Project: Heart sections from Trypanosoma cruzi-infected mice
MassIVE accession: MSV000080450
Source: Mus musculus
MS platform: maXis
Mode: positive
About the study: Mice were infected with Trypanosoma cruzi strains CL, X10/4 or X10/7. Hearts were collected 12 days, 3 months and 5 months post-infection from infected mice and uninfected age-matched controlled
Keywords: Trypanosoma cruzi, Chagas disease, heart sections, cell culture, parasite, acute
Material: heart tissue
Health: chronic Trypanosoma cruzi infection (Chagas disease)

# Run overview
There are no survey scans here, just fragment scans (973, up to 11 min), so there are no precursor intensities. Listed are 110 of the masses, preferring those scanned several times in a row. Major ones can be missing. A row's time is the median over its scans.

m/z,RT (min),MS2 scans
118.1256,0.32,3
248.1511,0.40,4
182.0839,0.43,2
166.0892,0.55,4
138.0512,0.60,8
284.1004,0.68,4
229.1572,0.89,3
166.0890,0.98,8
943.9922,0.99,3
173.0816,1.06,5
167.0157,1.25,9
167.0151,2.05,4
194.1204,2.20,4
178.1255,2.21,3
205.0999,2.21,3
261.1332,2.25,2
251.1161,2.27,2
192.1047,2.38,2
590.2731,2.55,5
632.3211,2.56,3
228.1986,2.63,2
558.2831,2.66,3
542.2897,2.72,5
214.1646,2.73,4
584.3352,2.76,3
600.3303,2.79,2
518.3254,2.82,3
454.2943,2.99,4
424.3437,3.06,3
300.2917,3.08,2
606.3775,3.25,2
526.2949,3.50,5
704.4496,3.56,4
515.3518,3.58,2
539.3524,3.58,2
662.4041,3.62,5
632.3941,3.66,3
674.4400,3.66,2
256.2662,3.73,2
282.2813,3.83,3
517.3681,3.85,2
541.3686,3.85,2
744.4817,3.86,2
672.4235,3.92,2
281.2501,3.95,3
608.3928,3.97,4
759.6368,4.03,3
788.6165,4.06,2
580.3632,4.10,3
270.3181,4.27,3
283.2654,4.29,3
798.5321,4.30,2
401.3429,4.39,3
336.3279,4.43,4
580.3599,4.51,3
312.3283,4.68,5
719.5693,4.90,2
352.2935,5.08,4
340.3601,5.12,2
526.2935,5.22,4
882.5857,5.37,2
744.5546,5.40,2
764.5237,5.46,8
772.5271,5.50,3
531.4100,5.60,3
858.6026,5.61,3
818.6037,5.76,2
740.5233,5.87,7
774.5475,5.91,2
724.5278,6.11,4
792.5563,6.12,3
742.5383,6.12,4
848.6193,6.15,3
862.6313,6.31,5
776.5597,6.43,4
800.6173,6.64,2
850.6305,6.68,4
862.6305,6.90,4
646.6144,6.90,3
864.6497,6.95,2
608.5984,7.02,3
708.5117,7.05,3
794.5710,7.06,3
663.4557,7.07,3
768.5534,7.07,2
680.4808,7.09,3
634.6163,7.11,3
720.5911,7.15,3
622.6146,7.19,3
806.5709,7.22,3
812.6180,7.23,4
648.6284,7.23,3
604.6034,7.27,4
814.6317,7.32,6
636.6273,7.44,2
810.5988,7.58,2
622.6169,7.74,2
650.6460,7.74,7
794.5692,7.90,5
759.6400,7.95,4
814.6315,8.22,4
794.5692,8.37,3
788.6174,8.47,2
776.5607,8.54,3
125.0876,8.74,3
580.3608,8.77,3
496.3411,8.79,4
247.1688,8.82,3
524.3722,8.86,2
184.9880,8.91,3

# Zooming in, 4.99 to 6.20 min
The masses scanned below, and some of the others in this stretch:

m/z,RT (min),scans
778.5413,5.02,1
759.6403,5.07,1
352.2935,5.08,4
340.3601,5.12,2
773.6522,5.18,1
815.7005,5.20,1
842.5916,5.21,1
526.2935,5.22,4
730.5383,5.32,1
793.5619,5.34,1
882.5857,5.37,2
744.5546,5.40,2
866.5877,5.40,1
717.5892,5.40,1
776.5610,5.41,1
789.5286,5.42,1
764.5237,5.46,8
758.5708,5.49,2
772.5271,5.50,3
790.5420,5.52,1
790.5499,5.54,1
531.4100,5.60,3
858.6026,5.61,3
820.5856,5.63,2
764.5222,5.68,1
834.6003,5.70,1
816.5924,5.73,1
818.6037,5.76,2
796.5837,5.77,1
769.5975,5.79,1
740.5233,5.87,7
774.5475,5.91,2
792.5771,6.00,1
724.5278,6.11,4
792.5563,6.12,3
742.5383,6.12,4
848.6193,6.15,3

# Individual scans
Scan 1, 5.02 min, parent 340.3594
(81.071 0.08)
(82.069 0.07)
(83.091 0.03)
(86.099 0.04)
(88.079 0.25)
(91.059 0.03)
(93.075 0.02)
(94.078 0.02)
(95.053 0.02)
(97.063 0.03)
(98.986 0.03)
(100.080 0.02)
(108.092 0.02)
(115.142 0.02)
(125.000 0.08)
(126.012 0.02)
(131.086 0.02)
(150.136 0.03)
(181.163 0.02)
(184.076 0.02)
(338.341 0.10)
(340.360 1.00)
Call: Best ion formula, uncertain: C22H46NO+. A better scan would help confirm this.

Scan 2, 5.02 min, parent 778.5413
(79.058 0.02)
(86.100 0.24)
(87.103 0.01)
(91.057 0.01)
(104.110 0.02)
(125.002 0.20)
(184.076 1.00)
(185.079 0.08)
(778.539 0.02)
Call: Lipid: PC 36:6 (C44H76NO8P, [M+H]+).

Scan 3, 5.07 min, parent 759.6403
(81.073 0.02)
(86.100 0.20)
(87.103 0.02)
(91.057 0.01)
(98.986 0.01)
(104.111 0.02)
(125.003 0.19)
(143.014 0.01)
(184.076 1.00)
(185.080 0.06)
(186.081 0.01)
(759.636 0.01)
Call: Likely the lipid SM 38:1;O2 (C43H87N2O6P, [M+H]+). A better scan would help confirm this.

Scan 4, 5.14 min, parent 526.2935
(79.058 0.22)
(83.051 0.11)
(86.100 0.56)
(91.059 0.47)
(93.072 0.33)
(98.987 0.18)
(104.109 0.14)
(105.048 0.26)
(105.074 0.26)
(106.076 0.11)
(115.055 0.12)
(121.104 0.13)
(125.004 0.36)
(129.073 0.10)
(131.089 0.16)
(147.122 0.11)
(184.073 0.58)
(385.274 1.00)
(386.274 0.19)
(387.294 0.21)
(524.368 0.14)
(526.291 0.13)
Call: Ion formula C27H45NO7P+; adduct and structure open. Likely class: Glycerophospholipids. A better scan would help confirm this.
Peak formulas, by exact mass:
- 115.055 C9H7+
- 385.274 C25H37O3+
- 526.291 C27H45NO7P+ (precursor)

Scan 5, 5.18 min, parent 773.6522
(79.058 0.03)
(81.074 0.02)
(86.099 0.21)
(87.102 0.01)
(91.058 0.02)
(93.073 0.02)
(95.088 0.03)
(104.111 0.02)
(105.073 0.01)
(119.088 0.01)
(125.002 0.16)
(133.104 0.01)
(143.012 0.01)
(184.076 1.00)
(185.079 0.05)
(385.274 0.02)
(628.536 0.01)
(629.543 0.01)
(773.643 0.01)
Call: [M+H]+ of SM 39:1;O2, C44H89N2O6P (rule-based lipid annotation).

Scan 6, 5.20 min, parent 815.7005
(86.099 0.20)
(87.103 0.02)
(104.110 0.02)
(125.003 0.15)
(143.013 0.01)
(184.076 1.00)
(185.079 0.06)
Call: Level 3: SM 42:1;O2 | C47H95N2O6P | [M+H]+. Only the total of carbons and double bonds is known.

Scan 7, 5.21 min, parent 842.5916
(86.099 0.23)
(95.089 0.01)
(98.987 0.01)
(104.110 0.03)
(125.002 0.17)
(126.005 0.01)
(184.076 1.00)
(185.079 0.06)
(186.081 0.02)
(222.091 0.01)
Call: Tentatively the lipid PC 38:4;O2 (C46H84NO10P, [M+H]+).

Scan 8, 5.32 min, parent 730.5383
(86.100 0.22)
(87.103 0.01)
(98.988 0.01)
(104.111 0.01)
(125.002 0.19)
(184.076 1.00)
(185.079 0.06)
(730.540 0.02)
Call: Ion formula C40H77NO8P+; adduct and structure open. Likely class: Glycerophospholipids.

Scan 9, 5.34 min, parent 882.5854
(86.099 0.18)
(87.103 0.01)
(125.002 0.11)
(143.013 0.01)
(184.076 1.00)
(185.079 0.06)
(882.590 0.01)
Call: Best ion formula, uncertain: C52H83NO8P+. The selected precursor is its M+2 isotope peak.

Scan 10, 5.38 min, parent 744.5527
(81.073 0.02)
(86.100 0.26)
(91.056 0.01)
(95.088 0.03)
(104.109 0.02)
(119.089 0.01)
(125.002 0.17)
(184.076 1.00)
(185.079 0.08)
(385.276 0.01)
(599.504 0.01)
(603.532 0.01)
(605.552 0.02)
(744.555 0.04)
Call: Likely formula C41H78NO8P ([M+H]+, ion C41H79NO8P+). Likely class: Glycerophospholipids.

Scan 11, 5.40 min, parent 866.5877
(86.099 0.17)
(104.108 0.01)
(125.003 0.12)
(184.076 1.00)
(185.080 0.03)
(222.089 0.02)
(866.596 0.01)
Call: Tentatively the lipid PC 40:6;O2 (C48H84NO10P, [M+H]+).

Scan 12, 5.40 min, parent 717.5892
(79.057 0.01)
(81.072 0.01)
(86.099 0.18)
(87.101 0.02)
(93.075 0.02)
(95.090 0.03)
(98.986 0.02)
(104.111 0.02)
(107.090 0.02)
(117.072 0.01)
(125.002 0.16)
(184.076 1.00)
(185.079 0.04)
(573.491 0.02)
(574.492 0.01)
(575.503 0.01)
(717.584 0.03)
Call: Level 3: SM 35:1;O2 | C40H81N2O6P | [M+H]+.

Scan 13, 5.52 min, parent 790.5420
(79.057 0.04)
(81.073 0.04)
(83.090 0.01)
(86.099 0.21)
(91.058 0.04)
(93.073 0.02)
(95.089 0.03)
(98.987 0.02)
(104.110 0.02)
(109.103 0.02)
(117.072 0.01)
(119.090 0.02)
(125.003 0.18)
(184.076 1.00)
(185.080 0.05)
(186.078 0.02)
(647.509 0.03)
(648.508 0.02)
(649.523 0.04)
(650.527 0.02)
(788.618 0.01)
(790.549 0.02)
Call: Best ion formula, uncertain: C45H77NO8P+. Likely class: Glycerophospholipids.
Peak formulas, by exact mass:
- 649.523 C43H69O4+

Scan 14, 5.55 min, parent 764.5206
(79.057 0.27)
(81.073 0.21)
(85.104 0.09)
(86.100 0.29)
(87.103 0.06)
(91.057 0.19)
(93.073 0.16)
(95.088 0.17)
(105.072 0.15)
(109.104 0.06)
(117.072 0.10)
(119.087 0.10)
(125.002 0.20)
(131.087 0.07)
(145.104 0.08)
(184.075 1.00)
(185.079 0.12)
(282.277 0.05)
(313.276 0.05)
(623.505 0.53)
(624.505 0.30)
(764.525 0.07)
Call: Ion formula C43H75NO8P+; adduct and structure open. Likely class: Glycerophospholipids. A better scan would help confirm this.
Peak formulas, by exact mass:
- 119.087 C9H11+
- 131.087 C10H11+
- 282.277 C18H36NO+
- 313.276 C19H37O3+
- 623.505 C41H67O4+
- 764.525 C43H75NO8P+ (precursor)

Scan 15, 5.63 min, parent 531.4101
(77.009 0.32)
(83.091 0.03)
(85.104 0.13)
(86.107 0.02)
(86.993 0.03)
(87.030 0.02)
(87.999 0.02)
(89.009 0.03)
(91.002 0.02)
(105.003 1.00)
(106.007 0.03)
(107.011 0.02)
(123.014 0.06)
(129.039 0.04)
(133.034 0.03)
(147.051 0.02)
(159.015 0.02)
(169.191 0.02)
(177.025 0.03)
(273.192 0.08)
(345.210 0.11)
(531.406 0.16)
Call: Ion formula C30H59O5S+; adduct and structure open. A better scan would help confirm this. Much of the strong signal is not assigned to this ion.

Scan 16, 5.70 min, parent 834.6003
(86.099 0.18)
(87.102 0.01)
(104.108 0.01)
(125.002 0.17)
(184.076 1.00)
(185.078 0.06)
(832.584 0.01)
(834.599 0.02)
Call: [M+H]+ of PC 40:6, C48H84NO8P (rule-based lipid annotation). Only the total of carbons and double bonds is known.

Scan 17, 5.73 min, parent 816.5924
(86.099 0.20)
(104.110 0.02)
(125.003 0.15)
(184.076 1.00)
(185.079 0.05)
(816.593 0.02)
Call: Comes out with scan 16, and the two masses fit one molecule, C48H84NO8P, as [M+H]+ there and [M+H-H2O]+ here. Going by this scan only: Best ion formula, uncertain: C46H84NNaO7P+. Likely class: Glycerophospholipids.

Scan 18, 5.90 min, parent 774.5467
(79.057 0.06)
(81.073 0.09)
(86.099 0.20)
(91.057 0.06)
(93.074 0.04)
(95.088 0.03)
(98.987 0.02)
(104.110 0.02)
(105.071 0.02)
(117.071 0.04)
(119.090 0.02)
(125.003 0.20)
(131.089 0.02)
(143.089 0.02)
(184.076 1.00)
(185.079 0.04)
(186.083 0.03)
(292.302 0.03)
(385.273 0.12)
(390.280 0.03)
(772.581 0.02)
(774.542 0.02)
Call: Ion formula C45H77NO7P+; adduct and structure open. Likely class: Glycerophospholipids. A better scan would help confirm this.

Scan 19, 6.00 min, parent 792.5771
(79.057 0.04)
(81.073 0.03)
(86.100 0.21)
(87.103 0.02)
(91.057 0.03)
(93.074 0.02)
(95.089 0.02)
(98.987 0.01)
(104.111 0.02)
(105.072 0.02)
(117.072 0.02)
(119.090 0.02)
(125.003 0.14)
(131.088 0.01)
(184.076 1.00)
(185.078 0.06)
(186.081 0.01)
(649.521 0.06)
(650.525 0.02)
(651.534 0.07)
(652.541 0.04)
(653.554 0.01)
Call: Likely the lipid PC 34:1;O2 (C42H82NO10P, [M+H]+). A better scan would help confirm this.

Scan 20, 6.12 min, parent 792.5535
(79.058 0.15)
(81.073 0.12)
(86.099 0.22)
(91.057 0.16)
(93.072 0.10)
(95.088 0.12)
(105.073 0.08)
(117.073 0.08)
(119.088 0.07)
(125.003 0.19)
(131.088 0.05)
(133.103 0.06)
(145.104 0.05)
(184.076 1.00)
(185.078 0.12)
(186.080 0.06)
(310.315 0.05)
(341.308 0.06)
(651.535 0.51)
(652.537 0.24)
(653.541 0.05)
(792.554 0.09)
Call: Ion formula C45H79NO8P+; adduct and structure open. Likely class: Glycerophospholipids. A better scan would help confirm this.
Peak formulas, by exact mass:
- 341.308 C21H41O3+
- 651.535 C43H71O4+
- 792.554 C45H79NO8P+ (precursor)

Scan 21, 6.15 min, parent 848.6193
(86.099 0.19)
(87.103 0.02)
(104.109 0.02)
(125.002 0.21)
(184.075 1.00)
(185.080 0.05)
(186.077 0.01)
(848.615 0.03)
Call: Ion formula C49H87NO8P+; adduct and structure open. Likely class: Glycerophospholipids.

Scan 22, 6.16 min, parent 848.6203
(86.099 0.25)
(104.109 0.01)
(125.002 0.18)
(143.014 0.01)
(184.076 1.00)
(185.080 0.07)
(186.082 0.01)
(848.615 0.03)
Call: Ion formula C49H87NO8P+; adduct and structure open. Likely class: Glycerophospholipids.

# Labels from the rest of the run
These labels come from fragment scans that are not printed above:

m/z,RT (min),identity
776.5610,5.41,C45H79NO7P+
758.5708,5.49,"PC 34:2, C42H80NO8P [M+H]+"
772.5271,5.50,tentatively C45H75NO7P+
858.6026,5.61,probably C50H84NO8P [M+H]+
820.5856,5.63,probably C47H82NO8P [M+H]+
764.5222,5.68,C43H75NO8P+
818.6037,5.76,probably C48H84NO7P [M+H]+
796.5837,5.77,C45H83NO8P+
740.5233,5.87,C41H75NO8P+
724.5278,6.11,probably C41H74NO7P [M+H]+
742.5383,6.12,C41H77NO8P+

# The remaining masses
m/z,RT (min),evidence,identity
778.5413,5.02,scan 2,"PC 36:6, C44H76NO8P [M+H]+"
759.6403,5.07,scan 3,"likely SM 38:1;O2, C43H87N2O6P [M+H]+"
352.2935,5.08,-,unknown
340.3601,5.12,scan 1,tentatively C22H46NO+
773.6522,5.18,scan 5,"SM 39:1;O2, C44H89N2O6P [M+H]+"
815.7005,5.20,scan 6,"SM 42:1;O2, C47H95N2O6P [M+H]+"
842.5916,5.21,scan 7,"tentatively PC 38:4;O2, C46H84NO10P [M+H]+"
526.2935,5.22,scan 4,probably C27H45NO7P+
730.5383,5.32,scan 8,C40H77NO8P+
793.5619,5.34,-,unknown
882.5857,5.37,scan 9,perhaps an isotope peak of C52H83NO8P+
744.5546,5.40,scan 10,probably C41H78NO8P [M+H]+
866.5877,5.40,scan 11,"tentatively PC 40:6;O2, C48H84NO10P [M+H]+"
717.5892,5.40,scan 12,"SM 35:1;O2, C40H81N2O6P [M+H]+"
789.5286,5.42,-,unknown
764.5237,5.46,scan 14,probably C43H75NO8P+
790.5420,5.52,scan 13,tentatively C45H77NO8P+
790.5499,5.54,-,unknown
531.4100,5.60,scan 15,probably C30H59O5S+ (the spectrum may be mixed)
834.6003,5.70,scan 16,"PC 40:6, C48H84NO8P [M+H]+"
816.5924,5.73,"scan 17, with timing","tentatively C46H84NNaO7P+, though it may just be [M+H-H2O]+ of the molecule that gives 834.6003 (PC 40:6)"
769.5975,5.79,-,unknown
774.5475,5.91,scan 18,probably C45H77NO7P+
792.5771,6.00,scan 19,"likely PC 34:1;O2, C42H82NO10P [M+H]+"
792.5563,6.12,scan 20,probably C45H79NO8P+
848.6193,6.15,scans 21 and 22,C49H87NO8P+